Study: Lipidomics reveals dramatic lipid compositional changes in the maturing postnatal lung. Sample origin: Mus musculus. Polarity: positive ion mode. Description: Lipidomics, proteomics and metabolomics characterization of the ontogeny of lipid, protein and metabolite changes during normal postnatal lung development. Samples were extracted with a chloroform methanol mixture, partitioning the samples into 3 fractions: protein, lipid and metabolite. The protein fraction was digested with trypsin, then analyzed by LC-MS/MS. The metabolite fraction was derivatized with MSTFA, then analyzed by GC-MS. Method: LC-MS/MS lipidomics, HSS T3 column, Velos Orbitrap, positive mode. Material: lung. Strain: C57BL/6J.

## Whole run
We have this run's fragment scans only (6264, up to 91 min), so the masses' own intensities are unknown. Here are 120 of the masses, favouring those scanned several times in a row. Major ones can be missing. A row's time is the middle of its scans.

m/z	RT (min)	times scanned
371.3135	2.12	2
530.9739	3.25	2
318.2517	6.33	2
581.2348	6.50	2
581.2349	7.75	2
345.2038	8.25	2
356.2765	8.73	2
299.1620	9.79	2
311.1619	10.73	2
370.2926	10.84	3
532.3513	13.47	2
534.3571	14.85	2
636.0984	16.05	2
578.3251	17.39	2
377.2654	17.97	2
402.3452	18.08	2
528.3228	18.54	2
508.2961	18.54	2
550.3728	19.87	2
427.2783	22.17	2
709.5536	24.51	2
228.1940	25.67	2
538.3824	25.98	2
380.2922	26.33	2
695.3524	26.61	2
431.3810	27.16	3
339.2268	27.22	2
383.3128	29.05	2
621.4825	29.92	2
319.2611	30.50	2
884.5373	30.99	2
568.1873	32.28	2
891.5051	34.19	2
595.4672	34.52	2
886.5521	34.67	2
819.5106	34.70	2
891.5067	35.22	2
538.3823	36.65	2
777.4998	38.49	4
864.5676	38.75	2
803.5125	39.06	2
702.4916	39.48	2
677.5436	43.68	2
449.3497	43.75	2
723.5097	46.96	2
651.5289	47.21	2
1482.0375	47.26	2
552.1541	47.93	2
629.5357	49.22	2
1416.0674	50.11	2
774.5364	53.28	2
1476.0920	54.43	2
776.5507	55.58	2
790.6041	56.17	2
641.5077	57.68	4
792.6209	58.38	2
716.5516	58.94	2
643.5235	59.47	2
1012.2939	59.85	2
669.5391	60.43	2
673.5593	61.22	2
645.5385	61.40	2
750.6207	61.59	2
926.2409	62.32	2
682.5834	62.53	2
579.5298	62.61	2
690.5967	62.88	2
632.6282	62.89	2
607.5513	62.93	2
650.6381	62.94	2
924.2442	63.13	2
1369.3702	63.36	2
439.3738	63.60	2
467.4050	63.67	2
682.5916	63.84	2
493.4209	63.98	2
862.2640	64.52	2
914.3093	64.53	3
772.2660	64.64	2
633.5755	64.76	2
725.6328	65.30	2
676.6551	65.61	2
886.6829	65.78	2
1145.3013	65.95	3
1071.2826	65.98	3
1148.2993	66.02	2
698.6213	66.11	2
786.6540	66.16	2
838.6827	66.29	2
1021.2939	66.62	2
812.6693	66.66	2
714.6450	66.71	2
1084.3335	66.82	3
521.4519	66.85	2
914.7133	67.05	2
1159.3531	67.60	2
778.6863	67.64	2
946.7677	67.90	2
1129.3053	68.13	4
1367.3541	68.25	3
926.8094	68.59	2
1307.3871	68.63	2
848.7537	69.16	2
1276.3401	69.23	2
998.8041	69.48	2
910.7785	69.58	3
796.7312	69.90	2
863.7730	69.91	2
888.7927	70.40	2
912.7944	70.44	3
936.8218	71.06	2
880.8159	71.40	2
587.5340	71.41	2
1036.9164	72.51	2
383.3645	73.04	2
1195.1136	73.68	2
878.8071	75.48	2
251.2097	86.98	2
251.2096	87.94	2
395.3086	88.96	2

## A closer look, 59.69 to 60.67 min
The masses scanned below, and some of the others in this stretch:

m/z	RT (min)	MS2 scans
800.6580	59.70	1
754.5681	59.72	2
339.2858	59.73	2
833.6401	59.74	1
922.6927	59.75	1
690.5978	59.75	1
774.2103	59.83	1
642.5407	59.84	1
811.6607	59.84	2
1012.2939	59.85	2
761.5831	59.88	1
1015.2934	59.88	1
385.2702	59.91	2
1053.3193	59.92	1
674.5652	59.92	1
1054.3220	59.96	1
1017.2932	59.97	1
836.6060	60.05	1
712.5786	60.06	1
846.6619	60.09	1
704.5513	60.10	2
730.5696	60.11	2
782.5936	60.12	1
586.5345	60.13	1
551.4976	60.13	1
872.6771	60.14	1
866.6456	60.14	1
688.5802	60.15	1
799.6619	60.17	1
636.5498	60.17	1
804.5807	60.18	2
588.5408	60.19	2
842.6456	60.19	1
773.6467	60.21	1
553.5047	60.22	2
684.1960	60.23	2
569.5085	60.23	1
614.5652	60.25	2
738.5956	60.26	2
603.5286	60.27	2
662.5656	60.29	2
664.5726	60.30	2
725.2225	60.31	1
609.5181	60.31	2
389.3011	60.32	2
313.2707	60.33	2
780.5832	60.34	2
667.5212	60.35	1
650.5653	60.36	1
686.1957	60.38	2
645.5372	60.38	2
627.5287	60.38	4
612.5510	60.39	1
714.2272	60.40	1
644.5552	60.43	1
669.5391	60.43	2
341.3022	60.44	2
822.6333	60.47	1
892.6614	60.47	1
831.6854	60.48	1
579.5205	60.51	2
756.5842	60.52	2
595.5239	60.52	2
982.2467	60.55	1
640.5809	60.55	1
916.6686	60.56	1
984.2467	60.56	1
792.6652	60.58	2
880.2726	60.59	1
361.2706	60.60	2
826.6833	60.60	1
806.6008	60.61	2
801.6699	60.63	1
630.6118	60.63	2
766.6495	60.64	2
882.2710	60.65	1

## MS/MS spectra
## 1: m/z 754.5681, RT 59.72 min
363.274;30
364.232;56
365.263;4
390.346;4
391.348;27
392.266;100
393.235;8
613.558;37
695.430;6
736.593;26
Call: Tentative composition C43H81NO7P+. Estimated probability 0.71. Class: Glycerophospholipids.
Peak assignments: 363.274: C22H37NO3+•

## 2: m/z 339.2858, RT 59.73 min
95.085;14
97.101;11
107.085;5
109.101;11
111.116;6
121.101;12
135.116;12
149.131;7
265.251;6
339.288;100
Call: Likely formula C21H40O4 ([M+H-H2O]+, ion C21H39O3+). Estimated probability 0.84.
Peak assignments: 95.085: C7H11+; 97.101: C7H13+; 107.085: C8H11+; 109.101: C8H13+; 111.116: C8H15+; 121.101: C9H13+; 135.116: C10H15+; 149.131: C11H17+; 265.251: C18H33O+ loss of C3H6O2; 339.288: C21H39O3+ (precursor)

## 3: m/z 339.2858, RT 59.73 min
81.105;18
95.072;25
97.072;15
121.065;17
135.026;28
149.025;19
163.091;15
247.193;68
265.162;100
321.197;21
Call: Composition C21H39O3+; not identified further. A better scan would help confirm this. Some main peaks are unassigned, so the spectrum may be mixed.

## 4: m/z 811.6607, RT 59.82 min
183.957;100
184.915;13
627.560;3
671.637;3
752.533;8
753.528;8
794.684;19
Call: Composition C47H92N2O6P+; not identified further. Another ion of the same compound would help confirm this. Some main peaks are unassigned, so the spectrum may be mixed.

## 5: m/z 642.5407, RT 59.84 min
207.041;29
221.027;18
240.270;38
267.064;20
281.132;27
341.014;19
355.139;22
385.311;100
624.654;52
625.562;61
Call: Tentative composition C41H72NO4+. A better scan would help confirm this.

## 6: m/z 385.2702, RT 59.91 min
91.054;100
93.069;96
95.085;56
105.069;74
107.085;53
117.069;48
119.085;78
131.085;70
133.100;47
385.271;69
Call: Composition C25H37O3+; not identified further. Estimated probability 1.00.
Peak assignments: 91.054: C7H7+; 93.069: C7H9+; 95.085: C7H11+; 105.069: C8H9+; 107.085: C8H11+; 117.069: C9H9+; 119.085: C9H11+; 131.085: C10H11+; 133.100: C10H13+; 385.271: C25H37O3+ (precursor)

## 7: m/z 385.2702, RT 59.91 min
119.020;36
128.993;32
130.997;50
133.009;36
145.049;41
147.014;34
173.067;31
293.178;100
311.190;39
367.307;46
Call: Tentative composition C25H37O3+. Some main peaks are unassigned, so the spectrum may be mixed.

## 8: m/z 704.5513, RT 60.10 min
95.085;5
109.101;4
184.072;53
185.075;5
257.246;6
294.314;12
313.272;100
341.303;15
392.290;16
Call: [M+H]+ of PC O-31:1, C39H78NO7P (rule-based lipid annotation).
Peak assignments: 95.085: C7H11+; 109.101: C8H13+; 184.072: C5H15NO4P+; 257.246: C16H33O2+; 294.314: C20H40N+; 313.272: C19H37O3+; 341.303: C21H41O3+; 392.290: C20H43NO4P+

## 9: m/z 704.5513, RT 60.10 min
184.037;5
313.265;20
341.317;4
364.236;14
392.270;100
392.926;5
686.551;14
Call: Composition C39H79NO7P+; not identified further. A better scan would help confirm this.

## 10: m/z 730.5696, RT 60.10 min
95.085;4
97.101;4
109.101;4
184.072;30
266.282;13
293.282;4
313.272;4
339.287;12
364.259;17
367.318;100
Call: Composition C41H81NO7P+; not identified further. Estimated probability 0.99. Class: Glycerophospholipids.
Peak assignments: 95.085: C7H11+; 184.072: C5H15NO4P+; 266.282: C18H36N+; 293.282: C20H37O+; 339.287: C21H39O3+; 364.259: C18H39NO4P+; 367.318: C23H43O3+

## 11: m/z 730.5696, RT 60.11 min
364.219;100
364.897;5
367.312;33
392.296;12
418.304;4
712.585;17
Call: Tentative composition C41H81NO7P+.

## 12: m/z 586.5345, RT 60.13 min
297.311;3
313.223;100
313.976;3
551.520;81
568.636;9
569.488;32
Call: Tentative composition C35H72NO5+. A better scan would help confirm this. Some main peaks are unassigned, so the spectrum may be mixed.

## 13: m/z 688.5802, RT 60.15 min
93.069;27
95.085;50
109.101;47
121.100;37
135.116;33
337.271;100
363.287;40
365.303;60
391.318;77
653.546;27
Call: Fragments are those of a diacylglycerol. Mass fits DG 40:5, C43H74O5, as [M+NH4]+.
Peak assignments: 93.069: C7H9+; 95.085: C7H11+; 109.101: C8H13+; 121.100: C9H13+; 135.116: C10H15+; 337.271: C21H37O3+; 363.287: C23H39O3+; 365.303: C23H41O3+; 391.318: C25H43O3+; 653.546: C43H73O4+ loss of H2O + NH3

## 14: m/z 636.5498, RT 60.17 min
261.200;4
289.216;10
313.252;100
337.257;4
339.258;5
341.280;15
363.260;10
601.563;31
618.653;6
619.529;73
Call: Tentative composition C39H74NO5+.

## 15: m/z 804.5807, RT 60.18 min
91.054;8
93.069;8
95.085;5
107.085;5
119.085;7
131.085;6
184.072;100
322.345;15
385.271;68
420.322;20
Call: Composition C47H83NO7P+; not identified further. Estimated probability 1.00. Class: Glycerophospholipids.
Peak assignments: 91.054: C7H7+; 93.069: C7H9+; 95.085: C7H11+; 107.085: C8H11+; 119.085: C9H11+; 131.085: C10H11+; 184.072: C5H15NO4P+; 322.345: C22H44N+; 385.271: C25H37O3+; 420.322: C22H47NO4P+

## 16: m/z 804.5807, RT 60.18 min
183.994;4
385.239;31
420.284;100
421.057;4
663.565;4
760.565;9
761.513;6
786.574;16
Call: Composition C47H83NO7P+; not identified further. Estimated probability 0.98. Class: Glycerophospholipids. A better scan would help confirm this.
Peak assignments: 385.239: C27H31NO+•; 420.284: C21H43NO5P+; 786.574: C47H81NO6P+ loss of H2O

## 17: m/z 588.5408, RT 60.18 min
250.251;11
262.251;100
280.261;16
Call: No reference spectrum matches. Tentative formulas, best first: C37H70N3O2+, score 0.15.

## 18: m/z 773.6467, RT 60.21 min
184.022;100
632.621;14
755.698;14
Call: Tentative composition C44H90N2O6P+. A better scan would help confirm this.

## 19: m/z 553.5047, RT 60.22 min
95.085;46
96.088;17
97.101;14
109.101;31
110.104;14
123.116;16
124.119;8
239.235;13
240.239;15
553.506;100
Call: Tentative composition C35H67O4+. The selected precursor is its M+2 isotope peak. Estimated probability 0.72.

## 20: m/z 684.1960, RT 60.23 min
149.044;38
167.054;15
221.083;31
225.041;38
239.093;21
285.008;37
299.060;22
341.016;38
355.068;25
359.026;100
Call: Reads as siloxane background ion. Estimated probability 0.95.

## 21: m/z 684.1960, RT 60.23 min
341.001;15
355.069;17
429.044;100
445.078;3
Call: Reads as siloxane background ion. A better scan would help confirm this. Estimated probability 0.93.

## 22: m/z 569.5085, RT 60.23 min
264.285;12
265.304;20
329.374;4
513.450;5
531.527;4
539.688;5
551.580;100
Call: Tentative composition C35H69O5+. A better scan would help confirm this. Some main peaks are unassigned, so the spectrum may be mixed.

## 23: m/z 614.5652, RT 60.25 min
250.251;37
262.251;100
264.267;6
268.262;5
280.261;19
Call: A weak lead: Cer 37:0;O4, C37H75NO5, [M+H]+. A better scan would help confirm this. Estimated probability 0.66.
Peak assignments: 250.251: C17H32N+; 262.251: C18H32N+; 264.267: C18H34N+; 268.262: C17H34NO+; 280.261: C18H34NO+

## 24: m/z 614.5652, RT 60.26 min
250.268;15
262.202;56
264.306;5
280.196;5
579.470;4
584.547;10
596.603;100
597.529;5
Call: Tentative composition C37H76NO5+. A better scan would help confirm this. Some main peaks are unassigned, so the spectrum may be mixed.

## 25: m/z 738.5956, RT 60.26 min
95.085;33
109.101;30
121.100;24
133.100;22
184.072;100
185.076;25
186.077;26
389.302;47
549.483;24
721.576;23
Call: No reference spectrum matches. Formula: undetermined. Fragments with one fitting formula: 133.100 C10H13+, 121.100 C9H13+, 109.101 C8H13+, 95.085 C7H11+.

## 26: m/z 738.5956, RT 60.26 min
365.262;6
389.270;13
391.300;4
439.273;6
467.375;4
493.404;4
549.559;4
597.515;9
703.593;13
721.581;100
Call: Tentative composition C47H80NO5+.

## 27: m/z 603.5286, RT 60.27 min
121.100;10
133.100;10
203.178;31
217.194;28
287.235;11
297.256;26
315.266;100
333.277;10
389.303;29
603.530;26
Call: Composition C39H71O4+; not identified further. Estimated probability 0.97. Class: Glycerolipids.
Peak assignments: 121.100: C9H13+; 133.100: C10H13+; 203.178: C15H23+; 217.194: C16H25+; 287.235: C20H31O+; 297.256: C22H33+; 315.266: C22H35O+; 333.277: C22H37O2+; 389.303: C25H41O3+; 603.530: C39H71O4+ (precursor)

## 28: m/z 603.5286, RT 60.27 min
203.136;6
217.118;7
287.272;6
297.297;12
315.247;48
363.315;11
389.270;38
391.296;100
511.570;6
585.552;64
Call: Composition C39H71O4+; not identified further. A better scan would help confirm this. Some main peaks are unassigned, so the spectrum may be mixed.

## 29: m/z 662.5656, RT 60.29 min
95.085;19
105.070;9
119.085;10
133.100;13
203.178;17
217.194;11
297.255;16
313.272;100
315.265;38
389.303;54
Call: Tentative composition C41H76NO5+.
Peak assignments: 95.085: C7H11+; 105.070: C8H9+; 119.085: C9H11+; 133.100: C10H13+; 203.178: C15H23+; 217.194: C16H25+; 297.255: C22H33+; 313.272: C19H37O3+; 315.265: C22H35O+; 389.303: C25H41O3+

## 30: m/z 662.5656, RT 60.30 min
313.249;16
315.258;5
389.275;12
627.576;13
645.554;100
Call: Composition C41H76NO5+; not identified further. A better scan would help confirm this. Some main peaks are unassigned, so the spectrum may be mixed.

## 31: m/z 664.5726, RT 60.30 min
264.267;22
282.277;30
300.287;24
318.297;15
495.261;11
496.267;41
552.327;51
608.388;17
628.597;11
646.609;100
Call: Tentative composition C41H76NO5+. The selected precursor is its M+2 isotope peak.

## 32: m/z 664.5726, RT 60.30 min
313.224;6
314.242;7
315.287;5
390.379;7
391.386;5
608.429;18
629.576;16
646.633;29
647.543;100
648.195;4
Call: Composition C41H76NO5+; not identified further. Estimated probability 0.90. Class: Glycerolipids. The selected precursor is its M+2 isotope peak.

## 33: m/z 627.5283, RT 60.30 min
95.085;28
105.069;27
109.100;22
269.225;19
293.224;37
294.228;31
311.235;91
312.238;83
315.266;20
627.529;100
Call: Tentative composition C41H71O4+. Estimated probability 0.53.
Peak assignments: 95.085: C7H11+; 105.069: C8H9+; 109.100: C8H13+; 269.225: C20H29+; 293.224: C22H29+; 311.235: C22H31O+; 315.266: C22H35O+; 627.529: C41H71O4+ (precursor)

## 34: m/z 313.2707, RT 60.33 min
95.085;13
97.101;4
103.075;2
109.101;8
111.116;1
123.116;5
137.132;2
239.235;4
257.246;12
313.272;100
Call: Composition C19H37O3+; not identified further. Estimated probability 1.00. Class: Glycerolipids.
Peak assignments: 95.085: C7H11+; 97.101: C7H13+; 103.075: C5H11O2+; 109.101: C8H13+; 111.116: C8H15+; 123.116: C9H15+; 137.132: C10H17+; 239.235: C16H31O+ loss of C3H6O2; 257.246: C16H33O2+ loss of C3H4O; 313.272: C19H37O3+ (precursor)

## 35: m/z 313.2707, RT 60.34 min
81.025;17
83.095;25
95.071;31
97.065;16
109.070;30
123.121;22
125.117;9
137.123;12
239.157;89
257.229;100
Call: Composition C19H37O3+; not identified further. A better scan would help confirm this. Some main peaks are unassigned, so the spectrum may be mixed.

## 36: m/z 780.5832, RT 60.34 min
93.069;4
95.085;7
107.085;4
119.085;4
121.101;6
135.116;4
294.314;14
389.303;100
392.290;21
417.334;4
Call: Composition C45H83NO7P+; not identified further. Estimated probability 1.00. Class: Glycerophospholipids.
Peak assignments: 93.069: C7H9+; 95.085: C7H11+; 119.085: C9H11+; 121.101: C9H13+; 294.314: C20H40N+; 389.303: C25H41O3+; 392.290: C20H43NO4P+; 417.334: C27H45O3+

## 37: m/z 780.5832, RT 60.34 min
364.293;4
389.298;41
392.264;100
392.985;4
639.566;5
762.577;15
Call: Tentative composition C45H83NO7P+.

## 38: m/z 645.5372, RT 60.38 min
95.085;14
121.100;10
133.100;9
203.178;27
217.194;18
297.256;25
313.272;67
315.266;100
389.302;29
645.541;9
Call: Likely formula C41H72O5 ([M+H]+, ion C41H73O5+). Estimated probability 0.97. Class: Glycerolipids.
Peak assignments: 95.085: C7H11+; 121.100: C9H13+; 133.100: C10H13+; 203.178: C15H23+; 217.194: C16H25+; 297.256: C22H33+; 313.272: C19H37O3+; 315.266: C22H35O+; 389.302: C25H41O3+; 645.541: C41H73O5+ (precursor)

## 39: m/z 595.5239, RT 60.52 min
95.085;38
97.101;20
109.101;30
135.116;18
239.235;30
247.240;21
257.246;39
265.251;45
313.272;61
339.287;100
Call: Likely formula C37H70O5 ([M+H]+, ion C37H71O5+). Estimated probability 1.00. Class: Glycerolipids.
Peak assignments: 95.085: C7H11+; 97.101: C7H13+; 109.101: C8H13+; 135.116: C10H15+; 239.235: C16H31O+; 247.240: C18H31+; 257.246: C16H33O2+; 265.251: C18H33O+; 313.272: C19H37O3+; 339.287: C21H39O3+

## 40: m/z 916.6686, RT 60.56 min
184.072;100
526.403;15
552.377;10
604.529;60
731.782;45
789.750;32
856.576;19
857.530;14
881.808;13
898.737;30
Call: Fragments are those of a phosphatidylcholine. Mass fits PC 46:7, C54H94NO8P, as [M+H]+.
Peak assignments: 184.072: C5H15NO4P+; 552.377: C31H55NO5P+; 604.529: C38H70NO4+

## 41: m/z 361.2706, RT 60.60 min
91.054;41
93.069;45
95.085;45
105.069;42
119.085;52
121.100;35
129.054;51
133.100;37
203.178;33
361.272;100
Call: Composition C23H37O3+; not identified further. Estimated probability 1.00.
Peak assignments: 91.054: C7H7+; 93.069: C7H9+; 95.085: C7H11+; 105.069: C8H9+; 119.085: C9H11+; 121.100: C9H13+; 129.054: C6H9O3+; 133.100: C10H13+; 203.178: C15H23+; 361.272: C23H37O3+ (precursor)

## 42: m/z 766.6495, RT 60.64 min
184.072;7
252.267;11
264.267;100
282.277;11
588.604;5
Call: Likely formula C46H89NO8 ([M+H-H2O]+, ion C46H88NO7+). Estimated probability 0.99. Class: Sphingolipids.
Peak assignments: 252.267: C17H34N+; 264.267: C18H34N+; 282.277: C18H36NO+; 588.604: C40H78NO+

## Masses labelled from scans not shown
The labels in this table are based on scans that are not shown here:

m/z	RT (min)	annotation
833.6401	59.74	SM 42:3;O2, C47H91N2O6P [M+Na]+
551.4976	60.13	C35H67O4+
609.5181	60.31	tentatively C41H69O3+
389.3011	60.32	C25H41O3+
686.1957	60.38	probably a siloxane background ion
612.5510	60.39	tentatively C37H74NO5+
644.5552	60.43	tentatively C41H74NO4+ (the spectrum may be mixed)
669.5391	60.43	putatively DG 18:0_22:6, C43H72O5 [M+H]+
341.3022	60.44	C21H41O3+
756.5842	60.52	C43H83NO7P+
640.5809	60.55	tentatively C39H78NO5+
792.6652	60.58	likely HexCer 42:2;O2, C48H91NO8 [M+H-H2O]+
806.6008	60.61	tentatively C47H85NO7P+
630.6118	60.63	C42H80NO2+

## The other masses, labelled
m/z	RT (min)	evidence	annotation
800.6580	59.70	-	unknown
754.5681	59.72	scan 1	tentatively C43H81NO7P+
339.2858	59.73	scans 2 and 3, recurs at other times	probably C21H40O4 [M+H-H2O]+ (perhaps background, or a peak's tail)
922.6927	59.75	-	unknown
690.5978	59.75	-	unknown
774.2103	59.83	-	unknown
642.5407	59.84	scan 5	tentatively C41H72NO4+
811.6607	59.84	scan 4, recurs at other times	probably C47H92N2O6P+ (the spectrum may be mixed) (perhaps background, or a peak's tail)
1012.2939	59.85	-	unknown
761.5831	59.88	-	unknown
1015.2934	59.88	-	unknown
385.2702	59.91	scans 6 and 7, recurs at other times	C25H37O3+ (perhaps background, or a peak's tail)
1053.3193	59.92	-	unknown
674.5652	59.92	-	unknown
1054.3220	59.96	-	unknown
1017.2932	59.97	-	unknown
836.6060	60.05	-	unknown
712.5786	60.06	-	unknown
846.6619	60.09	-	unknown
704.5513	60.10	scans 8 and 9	PC O-31:1, C39H78NO7P [M+H]+
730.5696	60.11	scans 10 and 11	C41H81NO7P+
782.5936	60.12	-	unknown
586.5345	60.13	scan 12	tentatively C35H72NO5+ (the spectrum may be mixed)
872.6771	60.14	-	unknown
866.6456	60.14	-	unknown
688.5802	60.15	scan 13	DG 40:5, C43H74O5 [M+NH4]+
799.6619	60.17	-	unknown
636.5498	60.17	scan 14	tentatively C39H74NO5+
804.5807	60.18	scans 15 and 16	C47H83NO7P+
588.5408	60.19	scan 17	unknown
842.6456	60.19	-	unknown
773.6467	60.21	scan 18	tentatively C44H90N2O6P+
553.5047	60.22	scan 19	perhaps an isotope peak of C35H67O4+
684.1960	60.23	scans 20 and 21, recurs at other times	probably a siloxane background ion (perhaps background, or a peak's tail)
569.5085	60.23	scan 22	tentatively C35H69O5+ (the spectrum may be mixed)
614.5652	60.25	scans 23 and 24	tentatively Cer 37:0;O4, C37H75NO5 [M+H]+
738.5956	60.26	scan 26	tentatively C47H80NO5+
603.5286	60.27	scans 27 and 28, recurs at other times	C39H71O4+ (perhaps background, or a peak's tail)
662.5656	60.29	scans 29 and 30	tentatively C41H76NO5+
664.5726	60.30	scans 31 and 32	perhaps an isotope peak of C41H76NO5+
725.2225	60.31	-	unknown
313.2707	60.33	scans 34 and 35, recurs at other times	C19H37O3+ (perhaps background, or a peak's tail)
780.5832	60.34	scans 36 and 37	C45H83NO7P+
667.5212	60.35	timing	probably [M+Na]+ of the molecule that gives 645.5372 (C41H72O5)
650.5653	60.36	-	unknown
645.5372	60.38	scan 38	probably C41H72O5 [M+H]+
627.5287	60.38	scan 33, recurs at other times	tentatively C41H71O4+ (perhaps background, or a peak's tail)
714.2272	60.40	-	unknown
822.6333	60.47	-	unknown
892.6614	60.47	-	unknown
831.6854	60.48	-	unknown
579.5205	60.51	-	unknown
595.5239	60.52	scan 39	probably C37H70O5 [M+H]+
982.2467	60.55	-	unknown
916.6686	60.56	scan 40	PC 46:7, C54H94NO8P [M+H]+
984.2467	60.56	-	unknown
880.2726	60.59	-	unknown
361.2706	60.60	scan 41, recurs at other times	C23H37O3+ (perhaps background, or a peak's tail)
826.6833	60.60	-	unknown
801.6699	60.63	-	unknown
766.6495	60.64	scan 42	probably C46H89NO8 [M+H-H2O]+
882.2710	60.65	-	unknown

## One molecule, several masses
- At 60.38 min, 2 masses probably come from one molecule, C41H72O5: 645.5372 [M+H]+ and 667.5212 [M+Na]+.